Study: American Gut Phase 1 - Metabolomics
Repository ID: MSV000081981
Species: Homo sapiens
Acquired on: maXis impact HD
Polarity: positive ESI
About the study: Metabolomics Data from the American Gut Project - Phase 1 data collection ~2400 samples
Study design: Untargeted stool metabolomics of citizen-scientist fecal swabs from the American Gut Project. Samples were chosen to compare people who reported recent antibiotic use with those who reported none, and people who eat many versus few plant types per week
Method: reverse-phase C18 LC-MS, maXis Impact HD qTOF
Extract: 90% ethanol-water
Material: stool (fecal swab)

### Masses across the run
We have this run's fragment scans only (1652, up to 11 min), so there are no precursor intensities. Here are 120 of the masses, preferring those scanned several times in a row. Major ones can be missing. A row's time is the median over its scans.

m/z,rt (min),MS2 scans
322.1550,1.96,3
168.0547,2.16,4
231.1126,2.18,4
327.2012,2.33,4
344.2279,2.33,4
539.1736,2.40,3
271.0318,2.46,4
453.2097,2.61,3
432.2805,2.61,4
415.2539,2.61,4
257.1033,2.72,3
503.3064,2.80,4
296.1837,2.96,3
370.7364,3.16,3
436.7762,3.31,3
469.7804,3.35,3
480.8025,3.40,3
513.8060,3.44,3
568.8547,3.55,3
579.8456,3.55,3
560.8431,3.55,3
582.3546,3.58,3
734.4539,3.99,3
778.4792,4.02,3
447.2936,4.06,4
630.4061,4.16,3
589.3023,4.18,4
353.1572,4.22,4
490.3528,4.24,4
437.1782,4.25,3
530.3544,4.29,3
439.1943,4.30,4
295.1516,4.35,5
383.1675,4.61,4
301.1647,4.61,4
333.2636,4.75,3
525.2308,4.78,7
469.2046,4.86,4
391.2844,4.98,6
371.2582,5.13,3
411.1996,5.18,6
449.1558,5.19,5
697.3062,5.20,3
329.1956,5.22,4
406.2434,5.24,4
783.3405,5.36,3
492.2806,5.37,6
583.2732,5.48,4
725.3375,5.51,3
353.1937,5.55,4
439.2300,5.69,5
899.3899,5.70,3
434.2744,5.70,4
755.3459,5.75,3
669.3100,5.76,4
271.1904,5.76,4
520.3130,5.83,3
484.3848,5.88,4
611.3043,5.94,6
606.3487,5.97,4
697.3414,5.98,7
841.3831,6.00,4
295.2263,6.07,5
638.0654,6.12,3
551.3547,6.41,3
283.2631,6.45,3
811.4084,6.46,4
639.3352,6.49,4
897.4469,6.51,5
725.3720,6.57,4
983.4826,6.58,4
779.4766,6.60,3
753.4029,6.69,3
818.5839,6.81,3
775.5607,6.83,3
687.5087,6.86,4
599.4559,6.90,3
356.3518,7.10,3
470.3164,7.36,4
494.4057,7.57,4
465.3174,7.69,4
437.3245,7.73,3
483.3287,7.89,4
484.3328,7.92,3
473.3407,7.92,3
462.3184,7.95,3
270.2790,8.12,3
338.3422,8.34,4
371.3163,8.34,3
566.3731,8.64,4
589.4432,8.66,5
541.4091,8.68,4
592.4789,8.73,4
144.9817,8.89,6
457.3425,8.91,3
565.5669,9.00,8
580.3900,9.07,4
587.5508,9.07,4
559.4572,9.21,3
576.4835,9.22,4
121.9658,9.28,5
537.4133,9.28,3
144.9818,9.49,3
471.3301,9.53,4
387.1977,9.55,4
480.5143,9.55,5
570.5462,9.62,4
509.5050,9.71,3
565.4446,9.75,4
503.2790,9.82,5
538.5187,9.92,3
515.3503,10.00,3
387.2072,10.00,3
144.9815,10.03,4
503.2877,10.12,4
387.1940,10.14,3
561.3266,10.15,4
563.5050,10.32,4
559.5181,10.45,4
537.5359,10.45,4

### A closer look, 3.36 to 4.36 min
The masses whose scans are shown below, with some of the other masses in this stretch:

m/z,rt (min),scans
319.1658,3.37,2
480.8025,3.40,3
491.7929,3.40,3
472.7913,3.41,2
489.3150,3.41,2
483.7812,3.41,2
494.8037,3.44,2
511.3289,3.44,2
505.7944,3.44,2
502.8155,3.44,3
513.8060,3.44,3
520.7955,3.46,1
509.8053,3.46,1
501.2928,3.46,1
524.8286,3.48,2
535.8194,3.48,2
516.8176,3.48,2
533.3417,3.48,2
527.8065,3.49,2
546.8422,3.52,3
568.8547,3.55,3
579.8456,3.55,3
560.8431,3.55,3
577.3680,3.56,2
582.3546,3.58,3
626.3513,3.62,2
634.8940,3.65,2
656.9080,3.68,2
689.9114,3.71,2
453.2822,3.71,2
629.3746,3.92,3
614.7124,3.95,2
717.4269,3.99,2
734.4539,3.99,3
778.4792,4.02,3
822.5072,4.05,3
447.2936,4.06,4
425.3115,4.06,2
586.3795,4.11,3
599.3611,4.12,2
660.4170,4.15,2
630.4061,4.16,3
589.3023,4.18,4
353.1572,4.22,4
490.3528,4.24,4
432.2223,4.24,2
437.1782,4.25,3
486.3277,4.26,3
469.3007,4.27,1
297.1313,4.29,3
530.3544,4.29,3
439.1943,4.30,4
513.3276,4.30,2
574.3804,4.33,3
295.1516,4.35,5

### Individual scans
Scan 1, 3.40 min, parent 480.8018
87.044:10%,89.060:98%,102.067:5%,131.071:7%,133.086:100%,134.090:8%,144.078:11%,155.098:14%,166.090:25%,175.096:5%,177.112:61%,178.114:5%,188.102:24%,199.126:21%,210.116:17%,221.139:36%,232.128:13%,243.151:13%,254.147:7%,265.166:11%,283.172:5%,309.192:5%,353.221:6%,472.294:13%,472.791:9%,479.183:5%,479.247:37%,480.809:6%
Small ions: 89.060 C4H9O2+, 87.044 C4H7O2+. Possible markers: 89.060 (polyethylene glycol unit). No confident formula. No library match.

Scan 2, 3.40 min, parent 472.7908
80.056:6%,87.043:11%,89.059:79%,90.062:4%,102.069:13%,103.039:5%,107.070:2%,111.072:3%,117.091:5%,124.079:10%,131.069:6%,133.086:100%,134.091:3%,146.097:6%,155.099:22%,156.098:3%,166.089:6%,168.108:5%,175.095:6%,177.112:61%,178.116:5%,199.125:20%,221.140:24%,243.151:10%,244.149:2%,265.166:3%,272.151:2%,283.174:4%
Small ions: 146.097 C10H12N+, 103.039 C4H7O3+, 89.059 C4H9O2+. Possible markers: 89.059 (polyethylene glycol unit). No confident formula. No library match.

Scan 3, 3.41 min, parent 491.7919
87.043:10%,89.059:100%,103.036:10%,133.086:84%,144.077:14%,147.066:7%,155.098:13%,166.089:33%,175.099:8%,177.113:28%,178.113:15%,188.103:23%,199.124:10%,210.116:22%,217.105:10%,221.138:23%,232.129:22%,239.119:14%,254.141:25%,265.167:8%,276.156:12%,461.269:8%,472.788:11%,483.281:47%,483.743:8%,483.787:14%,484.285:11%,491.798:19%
Small ions: 89.059 C4H9O2+. Possible markers: 89.059 (polyethylene glycol unit). No confident formula. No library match.

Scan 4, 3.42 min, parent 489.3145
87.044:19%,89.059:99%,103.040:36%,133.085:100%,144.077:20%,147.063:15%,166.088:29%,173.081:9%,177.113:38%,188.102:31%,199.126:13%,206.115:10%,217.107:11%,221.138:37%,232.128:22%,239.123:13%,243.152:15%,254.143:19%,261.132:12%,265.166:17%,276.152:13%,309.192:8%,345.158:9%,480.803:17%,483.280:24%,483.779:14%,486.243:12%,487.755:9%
Small ions: 103.040 C4H7O3+, 89.059 C4H9O2+, 87.044 C4H7O2+. Possible markers: 89.059 (polyethylene glycol unit). No confident formula. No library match.

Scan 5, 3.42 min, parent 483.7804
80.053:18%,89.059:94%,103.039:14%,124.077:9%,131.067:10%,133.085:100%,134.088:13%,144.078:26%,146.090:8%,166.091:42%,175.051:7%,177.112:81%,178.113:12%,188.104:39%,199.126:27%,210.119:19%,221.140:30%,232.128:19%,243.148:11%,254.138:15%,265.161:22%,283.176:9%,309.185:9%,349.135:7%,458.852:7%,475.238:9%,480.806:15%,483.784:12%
Small ions: 103.039 C4H7O3+, 89.059 C4H9O2+. Possible markers: 89.059 (polyethylene glycol unit). No confident formula. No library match.

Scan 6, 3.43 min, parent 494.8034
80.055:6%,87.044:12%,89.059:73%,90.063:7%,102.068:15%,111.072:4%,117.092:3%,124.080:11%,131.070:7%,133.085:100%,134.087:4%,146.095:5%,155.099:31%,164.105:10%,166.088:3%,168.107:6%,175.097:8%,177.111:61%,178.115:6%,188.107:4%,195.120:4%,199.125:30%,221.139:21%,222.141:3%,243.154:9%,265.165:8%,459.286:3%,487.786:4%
Small ions: 89.059 C4H9O2+, 87.044 C4H7O2+. Possible markers: 89.059 (polyethylene glycol unit). No confident formula. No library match.

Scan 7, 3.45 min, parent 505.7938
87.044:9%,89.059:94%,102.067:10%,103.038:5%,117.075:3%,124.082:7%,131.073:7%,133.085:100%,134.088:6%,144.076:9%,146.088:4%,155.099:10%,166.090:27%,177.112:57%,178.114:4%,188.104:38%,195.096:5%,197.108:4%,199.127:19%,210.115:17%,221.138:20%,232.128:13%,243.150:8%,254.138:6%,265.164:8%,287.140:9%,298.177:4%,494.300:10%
Small ions: 144.076 C5H10N3O2+, 89.059 C4H9O2+, 87.044 C4H7O2+. Possible markers: 89.059 (polyethylene glycol unit). No confident formula. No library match.

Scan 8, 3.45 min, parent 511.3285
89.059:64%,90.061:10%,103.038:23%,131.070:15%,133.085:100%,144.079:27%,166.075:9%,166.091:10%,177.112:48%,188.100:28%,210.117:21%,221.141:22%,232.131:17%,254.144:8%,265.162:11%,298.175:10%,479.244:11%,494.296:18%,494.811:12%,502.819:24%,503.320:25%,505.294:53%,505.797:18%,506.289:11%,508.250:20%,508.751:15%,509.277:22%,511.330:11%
Best ion formula, uncertain: C28H47O8+. This scan alone may not settle the call.

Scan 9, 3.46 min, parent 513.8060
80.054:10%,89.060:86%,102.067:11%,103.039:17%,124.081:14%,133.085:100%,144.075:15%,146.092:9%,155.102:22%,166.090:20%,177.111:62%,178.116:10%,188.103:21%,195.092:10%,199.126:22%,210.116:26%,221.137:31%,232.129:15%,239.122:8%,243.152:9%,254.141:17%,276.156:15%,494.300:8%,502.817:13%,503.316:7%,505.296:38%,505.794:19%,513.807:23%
Small ions: 103.039 C4H7O3+, 89.060 C4H9O2+. Possible markers: 89.060 (polyethylene glycol unit). No confident formula. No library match.

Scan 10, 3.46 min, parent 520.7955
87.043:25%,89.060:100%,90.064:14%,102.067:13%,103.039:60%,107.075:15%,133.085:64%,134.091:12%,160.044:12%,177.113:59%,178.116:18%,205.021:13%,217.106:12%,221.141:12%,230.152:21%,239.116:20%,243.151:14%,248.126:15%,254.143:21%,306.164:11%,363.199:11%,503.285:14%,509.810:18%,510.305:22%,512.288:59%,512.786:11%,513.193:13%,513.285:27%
Small ions: 103.039 C4H7O3+, 89.060 C4H9O2+, 87.043 C4H7O2+. Possible markers: 89.060 (polyethylene glycol unit). No confident formula. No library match.

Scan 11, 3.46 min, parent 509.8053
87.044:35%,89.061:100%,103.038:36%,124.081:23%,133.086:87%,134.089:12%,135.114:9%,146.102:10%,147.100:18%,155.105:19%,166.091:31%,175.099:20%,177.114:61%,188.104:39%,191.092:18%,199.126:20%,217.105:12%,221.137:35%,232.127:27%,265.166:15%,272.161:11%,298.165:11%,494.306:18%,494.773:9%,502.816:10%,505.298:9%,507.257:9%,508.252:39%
Small ions: 103.038 C4H7O3+, 87.044 C4H7O2+. No confident formula. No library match.

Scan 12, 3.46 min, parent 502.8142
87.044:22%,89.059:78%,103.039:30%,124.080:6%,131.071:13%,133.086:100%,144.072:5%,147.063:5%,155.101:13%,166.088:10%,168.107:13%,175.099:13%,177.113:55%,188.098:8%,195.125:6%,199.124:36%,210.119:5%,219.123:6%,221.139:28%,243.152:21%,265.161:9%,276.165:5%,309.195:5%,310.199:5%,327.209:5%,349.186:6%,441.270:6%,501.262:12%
Small ions: 131.071 C6H11O3+, 103.039 C4H7O3+, 89.059 C4H9O2+, 87.044 C4H7O2+. Possible markers: 89.059 (polyethylene glycol unit). No confident formula. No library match.

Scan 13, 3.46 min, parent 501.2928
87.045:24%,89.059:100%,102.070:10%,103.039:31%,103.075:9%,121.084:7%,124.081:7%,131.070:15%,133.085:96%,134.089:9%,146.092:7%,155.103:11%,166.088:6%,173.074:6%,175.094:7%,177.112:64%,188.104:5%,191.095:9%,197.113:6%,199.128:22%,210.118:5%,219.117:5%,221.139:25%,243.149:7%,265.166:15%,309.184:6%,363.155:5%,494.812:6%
Best ion formula, uncertain: C22H45O12+. This scan alone may not settle the call. Estimated probability 0.67.
Annotated peaks:
- 221.139 C10H21O5+
- 219.117 C17H15+
- 131.070 C6H11O3+
- 103.075 C5H11O2+
- 103.039 C4H7O3+
- 89.059 C4H9O2+
- 87.045 C4H7O2+

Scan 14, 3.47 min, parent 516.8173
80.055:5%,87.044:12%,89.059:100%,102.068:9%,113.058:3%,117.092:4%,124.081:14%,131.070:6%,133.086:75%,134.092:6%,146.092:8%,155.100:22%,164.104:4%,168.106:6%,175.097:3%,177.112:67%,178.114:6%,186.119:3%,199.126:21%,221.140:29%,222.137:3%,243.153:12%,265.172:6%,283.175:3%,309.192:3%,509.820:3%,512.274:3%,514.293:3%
Small ions: 89.059 C4H9O2+, 87.044 C4H7O2+. Possible markers: 89.059 (polyethylene glycol unit). No confident formula. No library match.

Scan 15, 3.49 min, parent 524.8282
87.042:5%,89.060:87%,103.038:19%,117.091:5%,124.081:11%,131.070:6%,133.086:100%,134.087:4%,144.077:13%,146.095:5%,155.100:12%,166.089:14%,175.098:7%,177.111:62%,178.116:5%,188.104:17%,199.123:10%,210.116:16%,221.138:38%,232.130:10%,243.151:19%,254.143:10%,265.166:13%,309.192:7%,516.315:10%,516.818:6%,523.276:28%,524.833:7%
Small ions: 117.091 C6H13O2+, 89.060 C4H9O2+. Possible markers: 89.060 (polyethylene glycol unit). No confident formula. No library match.

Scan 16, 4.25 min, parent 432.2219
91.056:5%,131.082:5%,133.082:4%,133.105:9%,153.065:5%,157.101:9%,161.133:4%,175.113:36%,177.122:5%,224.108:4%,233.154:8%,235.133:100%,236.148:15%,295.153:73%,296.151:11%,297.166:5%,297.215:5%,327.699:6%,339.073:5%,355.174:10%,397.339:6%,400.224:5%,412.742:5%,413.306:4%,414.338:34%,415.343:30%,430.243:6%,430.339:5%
Best ion formula, uncertain: C20H34NO9+. Estimated probability 0.60.
Annotated peaks:
- 355.174 C18H27O7+
- 295.153 C16H23O5+
- 236.148 C10H22NO5+
- 235.133 C14H19O3+
- 233.154 C15H21O2+
- 161.133 C12H17+
- 157.101 C12H13+

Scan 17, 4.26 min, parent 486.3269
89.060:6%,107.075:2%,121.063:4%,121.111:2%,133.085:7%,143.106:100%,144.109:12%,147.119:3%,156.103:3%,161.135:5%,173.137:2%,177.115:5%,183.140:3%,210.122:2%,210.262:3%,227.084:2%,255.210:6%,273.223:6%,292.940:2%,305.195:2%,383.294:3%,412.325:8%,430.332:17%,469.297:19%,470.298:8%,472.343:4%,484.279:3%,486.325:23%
Tentatively CCCCCC(=O)OCCOCCOCCOCCOCCOCCOCCOCCO (C22H44O10, [M+NH4]+). Estimated probability 0.56.
Possible structures for C22H44O10 [M+NH4]+ (probability):
- CCCCCC(=O)OCCOCCOCCOCCOCCOCCOCCOCCO, p=0.56
- other, p=0.44
Annotated peaks:
- 486.325 C22H48NO10+ precursor
- 469.297 C22H45O10+
- 255.210 C19H27+
- 143.106 C8H15O2+
- 89.060 C4H9O2+

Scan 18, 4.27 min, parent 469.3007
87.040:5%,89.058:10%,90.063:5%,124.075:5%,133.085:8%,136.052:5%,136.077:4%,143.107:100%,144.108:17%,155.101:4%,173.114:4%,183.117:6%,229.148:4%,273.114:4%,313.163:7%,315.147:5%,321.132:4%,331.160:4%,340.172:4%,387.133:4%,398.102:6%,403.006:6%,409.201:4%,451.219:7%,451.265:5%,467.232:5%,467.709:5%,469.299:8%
Appears at about the same time as scan 17, and the two masses fit one molecule, C22H44O10, as [M+NH4]+ there and [M+H]+ here. So this ion is probably C22H45O10+.
Annotated peaks:
- 469.299 C22H45O10+ precursor
- 331.160 C12H27O10+
- 183.117 C14H15+
- 143.107 C8H15O2+

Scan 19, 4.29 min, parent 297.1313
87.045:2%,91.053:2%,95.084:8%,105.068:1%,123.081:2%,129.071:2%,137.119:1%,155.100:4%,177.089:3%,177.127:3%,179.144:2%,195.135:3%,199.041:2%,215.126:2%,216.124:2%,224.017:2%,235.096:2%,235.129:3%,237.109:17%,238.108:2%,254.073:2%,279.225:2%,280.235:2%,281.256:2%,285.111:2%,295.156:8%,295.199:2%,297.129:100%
C13H22NaO6+; most likely C13H22O6 as [M+Na]+. No structure assigned.

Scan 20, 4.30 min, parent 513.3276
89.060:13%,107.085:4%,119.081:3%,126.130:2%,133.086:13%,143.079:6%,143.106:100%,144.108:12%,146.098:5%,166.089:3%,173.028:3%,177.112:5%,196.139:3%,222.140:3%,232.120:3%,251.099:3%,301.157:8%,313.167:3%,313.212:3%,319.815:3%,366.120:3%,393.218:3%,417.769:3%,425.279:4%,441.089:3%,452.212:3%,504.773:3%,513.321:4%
Best ion formula, uncertain: C24H49O11+. Estimated probability 0.63.
Annotated peaks:
- 513.321 C24H49O11+ precursor
- 143.106 C8H15O2+
- 107.085 C8H11+
- 89.060 C4H9O2+

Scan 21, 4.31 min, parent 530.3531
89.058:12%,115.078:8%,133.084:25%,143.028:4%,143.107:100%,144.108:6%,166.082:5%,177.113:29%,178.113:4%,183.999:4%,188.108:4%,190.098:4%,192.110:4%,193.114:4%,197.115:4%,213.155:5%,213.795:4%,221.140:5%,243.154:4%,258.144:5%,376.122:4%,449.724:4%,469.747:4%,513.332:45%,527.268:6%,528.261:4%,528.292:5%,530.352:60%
Best ion formula, uncertain: C24H52NO11+. This scan alone may not settle the call.

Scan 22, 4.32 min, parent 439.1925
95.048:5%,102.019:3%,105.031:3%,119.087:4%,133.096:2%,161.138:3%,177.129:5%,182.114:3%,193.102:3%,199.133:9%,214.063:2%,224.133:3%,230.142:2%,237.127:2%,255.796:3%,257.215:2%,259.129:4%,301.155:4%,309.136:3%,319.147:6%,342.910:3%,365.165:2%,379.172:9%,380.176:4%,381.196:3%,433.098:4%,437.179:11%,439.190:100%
Best ion formula, uncertain: C20H32NaO9+. This scan alone may not settle the call.

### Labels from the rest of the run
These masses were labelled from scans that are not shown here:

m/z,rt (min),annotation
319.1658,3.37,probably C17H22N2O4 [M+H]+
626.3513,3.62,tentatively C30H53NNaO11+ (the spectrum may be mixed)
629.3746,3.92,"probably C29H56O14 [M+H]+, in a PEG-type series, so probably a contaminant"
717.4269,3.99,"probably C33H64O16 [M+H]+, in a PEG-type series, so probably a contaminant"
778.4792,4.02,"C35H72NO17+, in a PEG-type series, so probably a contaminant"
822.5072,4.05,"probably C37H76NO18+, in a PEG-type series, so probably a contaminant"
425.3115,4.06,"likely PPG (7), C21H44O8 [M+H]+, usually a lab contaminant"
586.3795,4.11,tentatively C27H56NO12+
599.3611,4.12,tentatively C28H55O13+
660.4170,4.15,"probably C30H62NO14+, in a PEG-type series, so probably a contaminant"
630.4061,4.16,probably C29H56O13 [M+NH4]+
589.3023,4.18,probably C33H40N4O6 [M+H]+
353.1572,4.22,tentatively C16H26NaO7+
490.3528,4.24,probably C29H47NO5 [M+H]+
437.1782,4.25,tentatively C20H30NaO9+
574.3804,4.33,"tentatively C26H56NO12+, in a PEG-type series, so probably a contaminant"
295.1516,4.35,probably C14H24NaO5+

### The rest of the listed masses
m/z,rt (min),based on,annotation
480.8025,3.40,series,"probably an ethoxylated polymer, in a series with steps of C2H4O"
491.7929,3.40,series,"probably an ethoxylated polymer, in a series with steps of C2H4O"
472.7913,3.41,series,"probably an ethoxylated polymer, in a series with steps of C2H4O"
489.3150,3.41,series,"probably an ethoxylated polymer, in a series with steps of C2H4O"
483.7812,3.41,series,"probably an ethoxylated polymer, in a series with steps of C2H4O"
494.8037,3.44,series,"probably an ethoxylated polymer, in a series with steps of C2H4O"
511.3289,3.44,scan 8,"tentatively C28H47O8+, in a PEG-type series, so probably a contaminant"
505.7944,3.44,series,"probably an ethoxylated polymer, in a series with steps of C2H4O"
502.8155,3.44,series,"probably an ethoxylated polymer, in a series with steps of C2H4O"
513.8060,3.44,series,"probably an ethoxylated polymer, in a series with steps of C2H4O"
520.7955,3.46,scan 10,unknown
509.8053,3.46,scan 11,unknown
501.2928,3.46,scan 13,"tentatively C22H45O12+, in a PEG-type series, so probably a contaminant"
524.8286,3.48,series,"probably an ethoxylated polymer, in a series with steps of C2H4O"
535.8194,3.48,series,"probably an ethoxylated polymer, in a series with steps of C2H4O"
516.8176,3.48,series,"probably an ethoxylated polymer, in a series with steps of C2H4O"
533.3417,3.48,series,"probably an ethoxylated polymer, in a series with steps of C2H4O"
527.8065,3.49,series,"probably an ethoxylated polymer, in a series with steps of C2H4O"
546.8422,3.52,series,"probably an ethoxylated polymer, in a series with steps of C2H4O"
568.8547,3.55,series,"probably an ethoxylated polymer, in a series with steps of C2H4O"
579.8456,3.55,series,"probably an ethoxylated polymer, in a series with steps of C2H4O"
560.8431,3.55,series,"probably an ethoxylated polymer, in a series with steps of C2H4O"
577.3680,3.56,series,"probably an ethoxylated polymer, in a series with steps of C2H4O"
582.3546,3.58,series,"probably an ethoxylated polymer, in a series with steps of C2H4O"
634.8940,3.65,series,"probably an ethoxylated polymer, in a series with steps of C2H4O"
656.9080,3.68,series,"probably an ethoxylated polymer, in a series with steps of C2H4O"
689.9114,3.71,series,"probably an ethoxylated polymer, in a series with steps of C2H4O"
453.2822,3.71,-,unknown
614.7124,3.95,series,"probably an ethoxylated polymer, in a series with steps of C2H4O"
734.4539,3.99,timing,"probably [M+NH4]+ of the molecule that gives 717.4269 (C33H64O16), in a PEG-type series, so probably a contaminant"
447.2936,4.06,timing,"probably [M+Na]+ of the molecule that gives 425.3115 (likely PPG (7)), usually a lab contaminant"
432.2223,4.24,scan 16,tentatively C20H34NO9+
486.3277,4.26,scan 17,"tentatively CCCCCC(=O)OCCOCCOCCOCCOCCOCCOCCOCCO, C22H44O10 [M+NH4]+, usually a lab contaminant"
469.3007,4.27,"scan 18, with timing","probably [M+H]+ of the molecule that gives 486.3277 (tentatively CCCCCC(=O)OCCOCCOCCOCCOCCOCCOCCOCCO), usually a lab contaminant"
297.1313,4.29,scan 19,probably C13H22O6 [M+Na]+
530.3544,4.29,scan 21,"tentatively C24H52NO11+, in a PEG-type series, so probably a contaminant"
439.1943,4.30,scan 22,tentatively C20H32NaO9+
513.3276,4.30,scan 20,"tentatively C24H49O11+, in a PEG-type series, so probably a contaminant"

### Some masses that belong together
- At 3.99 min, 2 masses probably come from one molecule, C33H64O16, in a PEG-type series, so probably a contaminant: 717.4269 [M+H]+ and 734.4539 [M+NH4]+.
- At 4.06 min, 2 masses probably come from one molecule, likely PPG (7) (C21H44O8), usually a lab contaminant: 425.3115 [M+H]+ and 447.2936 [M+Na]+.
- At 4.26 min, 2 masses probably come from one molecule, tentatively CCCCCC(=O)OCCOCCOCCOCCOCCOCCOCCOCCO (C22H44O10), usually a lab contaminant: 486.3277 [M+NH4]+ and 469.3007 [M+H]+.